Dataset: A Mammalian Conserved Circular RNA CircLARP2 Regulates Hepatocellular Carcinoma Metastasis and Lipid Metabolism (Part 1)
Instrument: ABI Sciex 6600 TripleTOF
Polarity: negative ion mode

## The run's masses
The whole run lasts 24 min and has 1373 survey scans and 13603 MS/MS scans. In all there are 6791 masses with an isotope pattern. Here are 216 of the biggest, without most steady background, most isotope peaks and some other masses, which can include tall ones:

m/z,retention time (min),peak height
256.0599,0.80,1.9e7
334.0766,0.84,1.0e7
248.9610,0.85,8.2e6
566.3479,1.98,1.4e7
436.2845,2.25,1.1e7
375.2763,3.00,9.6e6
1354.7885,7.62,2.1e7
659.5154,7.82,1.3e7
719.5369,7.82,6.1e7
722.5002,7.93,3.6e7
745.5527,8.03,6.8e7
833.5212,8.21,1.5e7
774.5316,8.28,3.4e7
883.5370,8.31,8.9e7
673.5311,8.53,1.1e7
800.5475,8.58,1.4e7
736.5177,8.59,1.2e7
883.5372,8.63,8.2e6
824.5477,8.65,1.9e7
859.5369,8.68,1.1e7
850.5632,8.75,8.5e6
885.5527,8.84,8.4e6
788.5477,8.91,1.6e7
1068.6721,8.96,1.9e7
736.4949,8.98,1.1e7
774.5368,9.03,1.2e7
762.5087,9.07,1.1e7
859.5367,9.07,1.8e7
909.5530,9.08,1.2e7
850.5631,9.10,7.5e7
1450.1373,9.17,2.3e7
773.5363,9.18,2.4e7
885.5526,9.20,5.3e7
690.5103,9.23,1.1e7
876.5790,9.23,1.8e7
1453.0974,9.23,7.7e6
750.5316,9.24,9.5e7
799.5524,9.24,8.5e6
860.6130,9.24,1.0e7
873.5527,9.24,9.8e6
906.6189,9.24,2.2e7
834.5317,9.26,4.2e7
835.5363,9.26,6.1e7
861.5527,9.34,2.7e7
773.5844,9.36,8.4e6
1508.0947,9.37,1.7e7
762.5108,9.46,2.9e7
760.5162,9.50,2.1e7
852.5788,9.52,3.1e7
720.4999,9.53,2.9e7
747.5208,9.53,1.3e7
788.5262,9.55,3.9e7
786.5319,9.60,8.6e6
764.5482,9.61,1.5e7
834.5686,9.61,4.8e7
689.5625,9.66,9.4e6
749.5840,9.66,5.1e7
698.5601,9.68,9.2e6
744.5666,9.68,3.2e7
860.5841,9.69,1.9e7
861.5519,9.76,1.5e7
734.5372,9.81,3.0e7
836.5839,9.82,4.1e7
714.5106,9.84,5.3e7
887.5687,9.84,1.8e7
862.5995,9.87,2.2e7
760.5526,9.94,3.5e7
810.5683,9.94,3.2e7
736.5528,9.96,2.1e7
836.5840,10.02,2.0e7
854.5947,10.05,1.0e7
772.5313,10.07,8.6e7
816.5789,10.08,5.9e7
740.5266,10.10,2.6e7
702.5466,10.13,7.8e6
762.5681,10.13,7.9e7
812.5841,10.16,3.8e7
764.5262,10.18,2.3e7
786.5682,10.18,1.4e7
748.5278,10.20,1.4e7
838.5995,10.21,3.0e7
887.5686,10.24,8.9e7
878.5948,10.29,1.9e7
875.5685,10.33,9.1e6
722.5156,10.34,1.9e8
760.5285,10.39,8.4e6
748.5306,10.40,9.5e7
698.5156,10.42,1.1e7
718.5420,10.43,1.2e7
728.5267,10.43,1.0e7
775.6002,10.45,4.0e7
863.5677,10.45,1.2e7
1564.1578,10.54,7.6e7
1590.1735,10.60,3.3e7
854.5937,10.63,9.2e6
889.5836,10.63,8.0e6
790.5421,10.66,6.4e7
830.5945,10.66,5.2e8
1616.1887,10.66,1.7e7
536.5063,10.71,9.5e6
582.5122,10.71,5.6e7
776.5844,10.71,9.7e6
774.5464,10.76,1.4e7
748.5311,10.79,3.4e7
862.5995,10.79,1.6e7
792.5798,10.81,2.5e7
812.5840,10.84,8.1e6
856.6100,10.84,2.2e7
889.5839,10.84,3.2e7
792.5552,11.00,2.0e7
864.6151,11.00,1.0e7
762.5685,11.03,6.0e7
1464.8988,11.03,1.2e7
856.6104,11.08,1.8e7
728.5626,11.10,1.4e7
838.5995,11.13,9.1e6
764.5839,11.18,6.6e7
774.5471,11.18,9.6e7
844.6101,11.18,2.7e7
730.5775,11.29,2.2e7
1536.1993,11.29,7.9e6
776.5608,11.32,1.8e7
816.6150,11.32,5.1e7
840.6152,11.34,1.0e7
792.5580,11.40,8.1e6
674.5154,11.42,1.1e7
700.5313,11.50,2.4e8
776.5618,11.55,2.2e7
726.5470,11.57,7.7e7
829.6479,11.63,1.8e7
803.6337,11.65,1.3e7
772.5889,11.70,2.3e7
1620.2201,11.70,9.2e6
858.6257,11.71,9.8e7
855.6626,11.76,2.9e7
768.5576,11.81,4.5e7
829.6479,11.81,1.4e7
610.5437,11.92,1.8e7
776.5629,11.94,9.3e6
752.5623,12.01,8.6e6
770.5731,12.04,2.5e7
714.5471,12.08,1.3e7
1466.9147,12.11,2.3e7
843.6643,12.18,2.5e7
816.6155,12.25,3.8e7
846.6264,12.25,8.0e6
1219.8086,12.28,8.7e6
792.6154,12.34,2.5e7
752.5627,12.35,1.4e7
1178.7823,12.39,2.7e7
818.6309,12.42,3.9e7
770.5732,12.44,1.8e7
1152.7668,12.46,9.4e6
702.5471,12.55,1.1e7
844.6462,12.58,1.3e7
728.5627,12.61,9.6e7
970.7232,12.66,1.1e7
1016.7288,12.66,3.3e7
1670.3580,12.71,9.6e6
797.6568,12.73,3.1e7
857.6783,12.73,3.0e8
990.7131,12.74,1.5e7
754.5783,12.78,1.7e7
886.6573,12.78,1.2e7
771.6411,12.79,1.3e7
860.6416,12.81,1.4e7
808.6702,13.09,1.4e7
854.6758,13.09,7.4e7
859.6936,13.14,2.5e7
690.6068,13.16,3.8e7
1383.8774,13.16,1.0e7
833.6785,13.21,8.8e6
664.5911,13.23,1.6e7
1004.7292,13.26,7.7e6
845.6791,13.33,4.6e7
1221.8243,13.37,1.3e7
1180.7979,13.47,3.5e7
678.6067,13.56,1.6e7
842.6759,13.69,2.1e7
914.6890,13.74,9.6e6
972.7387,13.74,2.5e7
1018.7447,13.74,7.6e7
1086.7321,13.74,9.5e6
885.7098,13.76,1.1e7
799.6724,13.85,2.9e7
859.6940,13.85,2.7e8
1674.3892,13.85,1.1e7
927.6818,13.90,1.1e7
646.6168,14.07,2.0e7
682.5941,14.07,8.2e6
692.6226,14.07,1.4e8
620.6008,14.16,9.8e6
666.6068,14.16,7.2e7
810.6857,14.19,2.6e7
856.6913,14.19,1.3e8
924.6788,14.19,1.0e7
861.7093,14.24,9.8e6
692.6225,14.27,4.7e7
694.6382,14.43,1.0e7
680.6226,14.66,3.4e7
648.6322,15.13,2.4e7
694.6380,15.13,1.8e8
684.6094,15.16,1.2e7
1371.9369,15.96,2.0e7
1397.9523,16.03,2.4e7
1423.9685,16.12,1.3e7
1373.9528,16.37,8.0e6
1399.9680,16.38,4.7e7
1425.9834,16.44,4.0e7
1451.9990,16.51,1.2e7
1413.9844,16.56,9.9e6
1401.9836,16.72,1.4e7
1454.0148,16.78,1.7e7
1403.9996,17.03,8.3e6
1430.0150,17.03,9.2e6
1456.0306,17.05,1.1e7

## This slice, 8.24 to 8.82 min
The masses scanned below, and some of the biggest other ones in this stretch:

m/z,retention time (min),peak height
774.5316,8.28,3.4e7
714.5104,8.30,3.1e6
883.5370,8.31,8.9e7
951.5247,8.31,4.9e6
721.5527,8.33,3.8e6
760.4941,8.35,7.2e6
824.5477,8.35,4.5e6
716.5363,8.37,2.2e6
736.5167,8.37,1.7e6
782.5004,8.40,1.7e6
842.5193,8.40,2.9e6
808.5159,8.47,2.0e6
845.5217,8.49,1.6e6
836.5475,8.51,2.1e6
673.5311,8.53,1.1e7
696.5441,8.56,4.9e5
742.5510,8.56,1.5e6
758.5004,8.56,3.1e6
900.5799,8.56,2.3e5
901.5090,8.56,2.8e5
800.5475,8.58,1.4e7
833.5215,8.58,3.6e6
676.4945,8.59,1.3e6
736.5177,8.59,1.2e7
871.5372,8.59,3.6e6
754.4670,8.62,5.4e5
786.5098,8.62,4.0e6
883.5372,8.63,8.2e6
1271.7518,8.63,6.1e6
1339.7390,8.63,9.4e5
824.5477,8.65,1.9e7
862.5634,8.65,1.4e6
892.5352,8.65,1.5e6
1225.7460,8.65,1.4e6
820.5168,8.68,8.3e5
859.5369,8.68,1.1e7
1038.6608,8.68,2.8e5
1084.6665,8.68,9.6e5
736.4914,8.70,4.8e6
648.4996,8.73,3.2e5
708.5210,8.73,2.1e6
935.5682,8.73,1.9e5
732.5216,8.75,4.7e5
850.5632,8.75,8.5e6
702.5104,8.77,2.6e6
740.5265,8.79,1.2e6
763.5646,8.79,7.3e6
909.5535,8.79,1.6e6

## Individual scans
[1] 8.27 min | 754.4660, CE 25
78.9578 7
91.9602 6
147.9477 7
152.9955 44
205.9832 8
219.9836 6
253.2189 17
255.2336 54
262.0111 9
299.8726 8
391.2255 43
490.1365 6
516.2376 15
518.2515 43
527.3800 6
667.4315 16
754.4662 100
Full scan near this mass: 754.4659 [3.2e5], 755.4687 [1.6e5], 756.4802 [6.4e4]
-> Tentatively the lipid PS 32:1 (C38H72NO10P, [M+Na-2H]-). This ion alone may not settle the call.
Fragment ions:
- 754.4662: C38H70NNaO10P- (precursor)
- 518.2515: C22H42NNaO9P-
- 516.2376: C24H39NO9P-
- 262.0111: C6H10NNaO7P-
- 255.2336: C16H31O2-
- 253.2189: C16H29O2-

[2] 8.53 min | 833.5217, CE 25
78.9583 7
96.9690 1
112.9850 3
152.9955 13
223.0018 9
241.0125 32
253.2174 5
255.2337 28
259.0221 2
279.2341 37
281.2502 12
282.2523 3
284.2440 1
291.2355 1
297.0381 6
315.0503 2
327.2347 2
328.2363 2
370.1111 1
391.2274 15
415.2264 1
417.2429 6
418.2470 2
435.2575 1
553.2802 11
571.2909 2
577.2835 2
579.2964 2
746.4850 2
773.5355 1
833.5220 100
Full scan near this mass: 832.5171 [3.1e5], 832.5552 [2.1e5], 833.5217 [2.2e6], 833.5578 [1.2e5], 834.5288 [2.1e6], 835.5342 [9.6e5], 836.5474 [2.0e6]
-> The fragments point to phosphatidylinositol: PI 16:0_18:2, C43H79O13P, [M-H]-.
Fragment ions:
- 833.5220: C43H78O13P- (precursor)
- 579.2964: C27H48O11P-
- 571.2909: C25H48O12P-
- 553.2802: C25H46O11P-
- 417.2429: C21H38O6P-
- 391.2274: C19H36O6P-
- 327.2347: C22H31O2-
- 315.0503: C9H16O10P-
- 297.0381: C9H14O9P-
- 281.2502: C18H33O2-
- 279.2341: C18H31O2-
- 255.2337: C16H31O2-
- 253.2174: C16H29O2-
- 241.0125: C6H10O8P-
- 223.0018: C6H8O7P-
- 152.9955: C3H6O5P-

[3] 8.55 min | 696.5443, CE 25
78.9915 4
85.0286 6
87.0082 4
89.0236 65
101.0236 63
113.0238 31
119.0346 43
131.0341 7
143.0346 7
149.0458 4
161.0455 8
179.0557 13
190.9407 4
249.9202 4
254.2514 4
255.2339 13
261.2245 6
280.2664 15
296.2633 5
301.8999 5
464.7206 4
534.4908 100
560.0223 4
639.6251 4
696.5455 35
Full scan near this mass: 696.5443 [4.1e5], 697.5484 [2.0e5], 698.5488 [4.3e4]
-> Lipid HexCer 34:2;O2 (C40H75NO8, [M-H]-); chains and positions are not fixed.
Fragment ions:
- 696.5455: C40H74NO8- (precursor)
- 534.4908: C34H64NO3-
- 255.2339: C16H31O2-
- 179.0557: C6H11O6-
- 161.0455: C6H9O5-
- 149.0458: C5H9O5-
- 143.0346: C6H7O4-
- 119.0346: C4H7O4-
- 113.0238: C5H5O3-

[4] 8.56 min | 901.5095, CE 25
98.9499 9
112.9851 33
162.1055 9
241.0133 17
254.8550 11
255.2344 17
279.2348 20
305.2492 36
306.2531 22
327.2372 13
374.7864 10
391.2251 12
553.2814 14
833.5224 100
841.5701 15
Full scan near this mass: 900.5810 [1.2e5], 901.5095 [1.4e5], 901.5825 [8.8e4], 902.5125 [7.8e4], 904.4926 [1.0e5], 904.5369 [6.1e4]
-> Elutes with scan 2, and the two masses fit one molecule, C43H79O13P, as [M-H]- there and [M-H+HCOONa]- here. Likely the lipid PI 34:2 (C43H79O13P, [M-H+HCOONa]-). This ion alone may not settle the call.
Fragment ions:
- 833.5224: C43H78O13P- loss of CHNaO2
- 553.2814: C25H46O11P-
- 391.2251: C17H37NaO6P-
- 305.2492: C20H33O2-
- 255.2344: C16H31O2-
- 112.9851: C2H2NaO4-

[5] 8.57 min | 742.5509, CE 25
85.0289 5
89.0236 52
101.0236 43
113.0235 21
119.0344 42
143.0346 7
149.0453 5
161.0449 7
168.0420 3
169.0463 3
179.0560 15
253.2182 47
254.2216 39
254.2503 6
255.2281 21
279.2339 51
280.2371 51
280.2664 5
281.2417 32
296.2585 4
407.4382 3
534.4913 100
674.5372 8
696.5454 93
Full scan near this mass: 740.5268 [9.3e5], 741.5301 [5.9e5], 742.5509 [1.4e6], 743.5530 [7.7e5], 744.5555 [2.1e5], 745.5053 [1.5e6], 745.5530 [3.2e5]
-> Comes out with scan 3, and together they fit one molecule, C40H75NO8, as [M-H]- there and [M+HCOO]- here. The ion is then C41H76NO10-.
Fragment ions:
- 696.5454: C40H74NO8- loss of CH2O2
- 534.4913: C34H64NO3-
- 279.2339: C18H31O2-
- 254.2503: C16H32NO-
- 253.2182: C16H29O2-
- 179.0560: C6H11O6-
- 149.0453: C5H9O5-
- 143.0346: C6H7O4-
- 119.0344: C4H7O4-
- 85.0289: C4H5O2-

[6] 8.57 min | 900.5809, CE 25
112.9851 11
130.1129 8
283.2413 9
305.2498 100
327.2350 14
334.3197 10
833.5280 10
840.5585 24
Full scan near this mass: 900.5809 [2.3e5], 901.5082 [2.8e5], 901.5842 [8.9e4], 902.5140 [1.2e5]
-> Level 3: PC 20:3_22:6 | C50H82NO8P | [M+HCOO]-.
Fragment ions:
- 840.5585: C49H79NO8P- loss of C2H4O2
- 305.2498: C20H33O2-

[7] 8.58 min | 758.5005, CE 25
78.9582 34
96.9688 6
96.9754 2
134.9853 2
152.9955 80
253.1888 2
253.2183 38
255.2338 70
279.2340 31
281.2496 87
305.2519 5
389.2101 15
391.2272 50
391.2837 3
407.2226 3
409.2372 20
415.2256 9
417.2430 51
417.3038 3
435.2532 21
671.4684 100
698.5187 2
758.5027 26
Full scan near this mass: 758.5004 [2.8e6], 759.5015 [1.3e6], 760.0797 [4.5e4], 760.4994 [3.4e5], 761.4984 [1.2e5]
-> phosphatidylserine; PS 34:2; C40H74NO10P; [M-H]-. Only the total of carbons and double bonds is known.
Fragment ions:
- 758.5027: C40H73NO10P- (precursor)
- 671.4684: C37H68O8P- loss of C3H5NO2
- 435.2532: C21H40O7P-
- 417.2430: C21H38O6P-
- 415.2256: C21H36O6P-
- 409.2372: C19H38O7P-
- 391.2272: C19H36O6P-
- 389.2101: C19H34O6P-
- 281.2496: C18H33O2-
- 279.2340: C18H31O2-
- 255.2338: C16H31O2-
- 253.2183: C16H29O2-
- 152.9955: C3H6O5P-

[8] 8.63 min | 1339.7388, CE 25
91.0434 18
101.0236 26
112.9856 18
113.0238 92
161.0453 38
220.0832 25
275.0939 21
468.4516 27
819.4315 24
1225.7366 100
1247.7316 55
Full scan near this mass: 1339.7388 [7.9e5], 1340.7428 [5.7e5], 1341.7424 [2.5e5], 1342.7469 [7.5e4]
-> The ion is C62H110F3N2O25-. Class: Sphingolipids. This ion alone may not settle the call.
Fragment ions:
- 220.0832: C8H14NO6-
- 161.0453: C6H9O5-
- 113.0238: C5H5O3-
- 112.9856: C2F3O2-

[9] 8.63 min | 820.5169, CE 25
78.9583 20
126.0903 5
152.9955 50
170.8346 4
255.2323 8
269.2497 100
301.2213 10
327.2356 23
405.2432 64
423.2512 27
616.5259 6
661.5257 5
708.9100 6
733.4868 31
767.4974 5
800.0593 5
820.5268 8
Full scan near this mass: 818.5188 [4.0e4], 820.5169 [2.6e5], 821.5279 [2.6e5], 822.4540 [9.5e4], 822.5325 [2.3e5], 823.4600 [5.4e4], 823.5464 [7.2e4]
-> Level 3: PS 17:0_22:6 | C45H76NO10P | [M-H]-. Chain lengths come from the fragments; sn-positions and double-bond positions are open.
Fragment ions:
- 405.2432: C20H38O6P-
- 269.2497: C17H33O2-
- 152.9955: C3H6O5P-
- 78.9583: O3P-

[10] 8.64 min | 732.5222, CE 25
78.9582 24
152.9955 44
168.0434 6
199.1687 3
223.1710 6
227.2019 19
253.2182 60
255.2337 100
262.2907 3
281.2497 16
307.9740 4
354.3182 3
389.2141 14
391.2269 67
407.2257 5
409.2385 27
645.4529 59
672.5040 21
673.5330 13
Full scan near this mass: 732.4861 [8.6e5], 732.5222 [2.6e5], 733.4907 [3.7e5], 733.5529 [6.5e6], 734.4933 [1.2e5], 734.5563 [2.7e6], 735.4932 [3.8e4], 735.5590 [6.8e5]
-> Best ion formula, uncertain: C39H75NO9P-. The spectrum may be mixed.
Fragment ions:
- 645.4529: C35H66O8P- loss of C4H9NO
- 391.2269: C19H36O6P-
- 389.2141: C26H29O3-
- 281.2497: C18H33O2-
- 255.2337: C16H31O2-
- 253.2182: C16H29O2-
- 227.2019: C14H27O2-
- 223.1710: C14H23O2-
- 168.0434: C4H11NO4P-
- 152.9955: C3H6O5P-

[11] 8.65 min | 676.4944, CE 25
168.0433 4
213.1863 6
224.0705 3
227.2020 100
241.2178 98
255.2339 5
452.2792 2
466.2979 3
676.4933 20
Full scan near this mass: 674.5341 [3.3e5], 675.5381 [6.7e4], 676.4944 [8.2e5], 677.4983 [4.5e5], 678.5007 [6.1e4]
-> The ion is C36H71NO8P-. Class: Glycerophospholipids.
Fragment ions:
- 676.4933: C36H71NO8P- (precursor)
- 255.2339: C16H31O2-
- 241.2178: C15H29O2-
- 227.2020: C14H27O2-
- 213.1863: C13H25O2-

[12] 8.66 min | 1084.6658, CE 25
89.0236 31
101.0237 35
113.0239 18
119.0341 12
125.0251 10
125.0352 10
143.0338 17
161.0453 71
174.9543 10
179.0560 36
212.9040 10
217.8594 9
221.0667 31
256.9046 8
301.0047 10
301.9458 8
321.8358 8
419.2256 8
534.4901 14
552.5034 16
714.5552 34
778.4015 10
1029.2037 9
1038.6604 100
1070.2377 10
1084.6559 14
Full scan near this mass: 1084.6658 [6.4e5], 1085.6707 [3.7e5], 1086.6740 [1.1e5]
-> The ion is C53H98NO21-.
Fragment ions:
- 1084.6559: C53H98NO21- (precursor)
- 1038.6604: C52H96NO19- loss of CH2O2
- 714.5552: C40H76NO9-
- 221.0667: C8H13O7-
- 179.0560: C6H11O6-
- 161.0453: C6H9O5-
- 125.0251: C6H5O3-
- 113.0239: C5H5O3-

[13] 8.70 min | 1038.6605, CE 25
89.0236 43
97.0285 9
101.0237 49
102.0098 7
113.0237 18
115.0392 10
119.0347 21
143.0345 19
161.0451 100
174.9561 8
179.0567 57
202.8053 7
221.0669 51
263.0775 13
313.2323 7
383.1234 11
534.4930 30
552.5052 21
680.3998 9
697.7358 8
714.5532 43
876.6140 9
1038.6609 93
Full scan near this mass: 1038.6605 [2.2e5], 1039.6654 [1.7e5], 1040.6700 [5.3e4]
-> Appears at about the same time as scan 12, whose fragments include this mass, so it may be a piece broken off in the ion source. Going by this scan only: [M-H]- of C52H97NO19; a weak lead is Gb3Cer t18:0/16:1, CCCCCCCCCC=CCCCCC(=O)NC(COC1OC(CO)C(OC2OC(CO)C(OC3OC(CO)C(O)C(O)C3O)C(O)C2O)C(O)C1O)C(O)C(O)CCCCCCCCCCCCCC or something close to it.
Fragment ions:
- 1038.6609: C52H96NO19- (precursor)
- 714.5532: C40H76NO9-
- 383.1234: C17H21NO9-•
- 263.0775: C10H15O8-
- 221.0669: C8H13O7-
- 179.0567: C6H11O6-
- 161.0451: C6H9O5-
- 143.0345: C6H7O4-
- 119.0347: C4H7O4-
Chance of each structure for C52H97NO19 [M-H]-:
- Gb3Cer t18:0/16:1, CCCCCCCCCC=CCCCCC(=O)NC(COC1OC(CO)C(OC2OC(CO)C(OC3OC(CO)C(O)C(O)C3O)C(O)C2O)C(O)C1O)C(O)C(O)CCCCCCCCCCCCCC (6%)
- iGb3Cer t18:0/16:1, CCCCCCCCCC=CCCCCC(=O)NC(COC1OC(CO)C(OC2OC(CO)C(O)C(OC3OC(CO)C(O)C(O)C3O)C2O)C(O)C1O)C(O)C(O)CCCCCCCCCCCCCC (3%)
- CCCCCCCCCCCCCC=CC(O)C(COC1OC(CO)C(OC2OC(CO)C(OC3OC(CO)C(O)C(O)C3O)C(O)C2O)C(O)C1O)NC(=O)C(O)CCCCCCCCCCCCCC (in silico) (3%)
- not listed (88%)

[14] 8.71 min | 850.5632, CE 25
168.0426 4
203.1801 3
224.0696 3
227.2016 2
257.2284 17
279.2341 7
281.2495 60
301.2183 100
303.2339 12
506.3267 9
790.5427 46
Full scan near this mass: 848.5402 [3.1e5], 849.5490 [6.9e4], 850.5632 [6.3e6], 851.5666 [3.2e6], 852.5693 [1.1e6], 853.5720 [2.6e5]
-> PC 18:1_20:5, C46H80NO8P, [M+HCOO]-; phosphatidylcholine by its class-specific fragments.
Fragment ions:
- 790.5427: C45H77NO8P- loss of C2H4O2
- 506.3267: C25H49NO7P-
- 303.2339: C20H31O2-
- 301.2183: C20H29O2-
- 281.2495: C18H33O2-
- 279.2341: C18H31O2-
- 257.2284: C19H29-

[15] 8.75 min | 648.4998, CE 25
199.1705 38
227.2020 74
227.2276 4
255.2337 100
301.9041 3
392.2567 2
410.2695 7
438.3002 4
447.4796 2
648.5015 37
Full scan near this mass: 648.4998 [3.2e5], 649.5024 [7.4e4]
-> The ion is C35H71NO7P-. Class: Glycerophospholipids.
Fragment ions:
- 648.5015: C35H71NO7P- (precursor)
- 410.2695: C19H41NO6P-
- 255.2337: C16H31O2-
- 227.2020: C14H27O2-
- 199.1705: C12H23O2-

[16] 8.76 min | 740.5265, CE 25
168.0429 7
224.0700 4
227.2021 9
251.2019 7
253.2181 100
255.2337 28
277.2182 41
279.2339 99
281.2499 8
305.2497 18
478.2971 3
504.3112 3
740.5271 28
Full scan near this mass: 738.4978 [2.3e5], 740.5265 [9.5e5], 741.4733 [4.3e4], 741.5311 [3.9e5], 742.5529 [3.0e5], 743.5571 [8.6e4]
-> C41H75NO8P-; most likely C41H76NO8P as [M-H]-. No structure assigned. Class: Glycerophospholipids.
Fragment ions:
- 740.5271: C41H75NO8P- (precursor)
- 305.2497: C20H33O2-
- 281.2499: C18H33O2-
- 279.2339: C18H31O2-
- 277.2182: C18H29O2-
- 255.2337: C16H31O2-
- 253.2181: C16H29O2-
- 251.2019: C16H27O2-
- 227.2021: C14H27O2-
- 224.0700: C7H15NO5P-
- 168.0429: C4H11NO4P-
Chance of each structure for C41H76NO8P [M-H]-:
- CCCCCC=CCC=CCCCCCCCC(=O)OCC(COP(=O)(O)OCCN(C)C)OC(=O)CCCCCCCC=CCCCCCC (13%)
- CCCCCC=CCC=CCCCCCCCC(=O)OC(COC(=O)CCCCCCCC=CCCCCCC)COP(=O)(O)OCCN(C)C (5%)
- not listed (82%)

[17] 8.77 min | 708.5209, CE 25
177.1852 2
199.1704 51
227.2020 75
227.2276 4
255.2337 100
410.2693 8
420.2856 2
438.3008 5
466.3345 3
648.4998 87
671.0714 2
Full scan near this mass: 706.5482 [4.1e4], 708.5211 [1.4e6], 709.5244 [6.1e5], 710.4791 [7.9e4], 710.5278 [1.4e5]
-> The ion is C37H75NO9P-. Class: Glycerophospholipids.
Fragment ions:
- 648.4998: C35H71NO7P- loss of C2H4O2
- 438.3008: C21H45NO6P-
- 410.2693: C19H41NO6P-
- 255.2337: C16H31O2-
- 227.2020: C14H27O2-
- 199.1704: C12H23O2-

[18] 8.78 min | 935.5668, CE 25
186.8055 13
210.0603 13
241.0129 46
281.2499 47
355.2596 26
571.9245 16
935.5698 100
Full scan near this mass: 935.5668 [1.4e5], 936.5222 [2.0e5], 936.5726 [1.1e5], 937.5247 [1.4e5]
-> Likely the lipid PI 42:7 (C51H85O13P, [M-H]-). This scan alone may not settle the call.
Fragment ions:
- 935.5698: C51H84O13P- (precursor)
- 281.2499: C18H33O2-
- 241.0129: C6H10O8P-

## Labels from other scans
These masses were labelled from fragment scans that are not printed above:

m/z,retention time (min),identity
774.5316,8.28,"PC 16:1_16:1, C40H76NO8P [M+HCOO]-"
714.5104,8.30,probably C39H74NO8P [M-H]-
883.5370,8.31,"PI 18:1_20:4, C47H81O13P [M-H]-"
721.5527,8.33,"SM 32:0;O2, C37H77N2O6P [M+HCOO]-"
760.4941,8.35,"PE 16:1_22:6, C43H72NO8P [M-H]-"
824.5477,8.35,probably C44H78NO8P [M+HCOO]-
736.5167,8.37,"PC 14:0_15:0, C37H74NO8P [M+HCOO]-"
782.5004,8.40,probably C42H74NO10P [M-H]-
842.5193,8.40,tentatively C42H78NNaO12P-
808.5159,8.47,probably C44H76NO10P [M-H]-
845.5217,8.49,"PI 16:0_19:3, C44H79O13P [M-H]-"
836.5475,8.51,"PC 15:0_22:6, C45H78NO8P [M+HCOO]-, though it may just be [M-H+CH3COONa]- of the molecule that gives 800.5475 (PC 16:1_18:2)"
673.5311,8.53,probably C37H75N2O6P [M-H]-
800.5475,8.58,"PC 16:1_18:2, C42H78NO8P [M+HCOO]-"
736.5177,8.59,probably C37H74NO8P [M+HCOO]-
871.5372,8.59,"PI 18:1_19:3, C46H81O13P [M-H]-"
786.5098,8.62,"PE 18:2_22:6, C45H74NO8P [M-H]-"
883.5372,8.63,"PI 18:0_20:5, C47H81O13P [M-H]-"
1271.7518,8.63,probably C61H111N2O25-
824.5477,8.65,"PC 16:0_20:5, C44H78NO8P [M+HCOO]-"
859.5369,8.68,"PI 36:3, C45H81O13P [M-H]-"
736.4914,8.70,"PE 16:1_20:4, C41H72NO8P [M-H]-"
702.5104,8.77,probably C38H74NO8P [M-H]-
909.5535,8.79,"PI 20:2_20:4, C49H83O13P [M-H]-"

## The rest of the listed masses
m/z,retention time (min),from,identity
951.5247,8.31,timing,probably [M-H+HCOONa]- of the molecule that gives 883.5370 (PI 18:1_20:4)
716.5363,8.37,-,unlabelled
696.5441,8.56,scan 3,"HexCer 34:2;O2, C40H75NO8 [M-H]-"
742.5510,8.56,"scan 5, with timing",probably [M+HCOO]- of the molecule that gives 696.5441 (HexCer 34:2;O2)
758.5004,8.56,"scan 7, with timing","PS 34:2, C40H74NO10P [M-H]-, though it may just be [M-H+HCOONa]- of the molecule that gives 736.5177 (C37H74NO8P)"
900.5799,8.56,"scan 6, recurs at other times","PC 20:3_22:6, C50H82NO8P [M+HCOO]- (perhaps background, or a peak's tail)"
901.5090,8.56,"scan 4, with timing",probably [M-H+HCOONa]- of the molecule that gives 833.5215 (PI 16:0_18:2)
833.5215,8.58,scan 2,"PI 16:0_18:2, C43H79O13P [M-H]-"
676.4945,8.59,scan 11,C36H71NO8P-
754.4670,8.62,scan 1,"tentatively PS 32:1, C38H72NO10P [M+Na-2H]-"
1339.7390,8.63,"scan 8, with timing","probably C62H110F3N2O25-, though it may just be [M+HCOO+HCOONa]- of the molecule that gives 1271.7518 (C60H110N2O23)"
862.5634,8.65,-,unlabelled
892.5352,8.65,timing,probably [M+HCOO+HCOONa]- of the molecule that gives 824.5477 (PC 16:0_20:5)
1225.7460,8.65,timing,probably [M-H]- of the molecule that gives 1271.7518 (C60H110N2O23)
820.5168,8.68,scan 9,"PS 17:0_22:6, C45H76NO10P [M-H]-"
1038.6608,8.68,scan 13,"tentatively Gb3Cer t18:0/16:1 or an isomer, C52H97NO19 [M-H]-"
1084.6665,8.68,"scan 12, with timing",probably [M+HCOO]- of the molecule that gives 1038.6608 (tentatively Gb3Cer t18:0/16:1 or an isomer)
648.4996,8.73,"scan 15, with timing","C35H71NO7P-, probably an in-source fragment of the molecule that gives 708.5210 (C37H75NO9P-)"
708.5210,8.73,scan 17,C37H75NO9P-
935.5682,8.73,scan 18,"likely PI 42:7, C51H85O13P [M-H]-"
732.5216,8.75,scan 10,tentatively C39H75NO9P- (the spectrum may be mixed)
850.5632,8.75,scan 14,"PC 18:1_20:5, C46H80NO8P [M+HCOO]-"
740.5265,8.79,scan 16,probably C41H76NO8P [M-H]-
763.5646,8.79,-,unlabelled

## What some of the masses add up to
- At 8.31 min, 2 masses probably come from one molecule, PI 18:1_20:4 (C47H81O13P): 883.5370 [M-H]- and 951.5247 [M-H+HCOONa]-.
- At 8.56 min, 2 masses probably come from one molecule, HexCer 34:2;O2 (C40H75NO8): 696.5441 [M-H]- and 742.5510 [M+HCOO]-.
- At 8.58 min, 2 masses probably come from one molecule, PI 16:0_18:2 (C43H79O13P): 833.5215 [M-H]- and 901.5090 [M-H+HCOONa]-.
- At 8.63 min, 2 masses probably come from one molecule, C60H110N2O23: 1271.7518 [M+HCOO]- and 1225.7460 [M-H]-.
- At 8.65 min, 2 masses probably come from one molecule, PC 16:0_20:5 (C44H78NO8P): 824.5477 [M+HCOO]- and 892.5352 [M+HCOO+HCOONa]-.
- At 8.68 min, 2 masses probably come from one molecule, tentatively Gb3Cer t18:0/16:1 or an isomer (C52H97NO19): 1038.6608 [M-H]- and 1084.6665 [M+HCOO]-.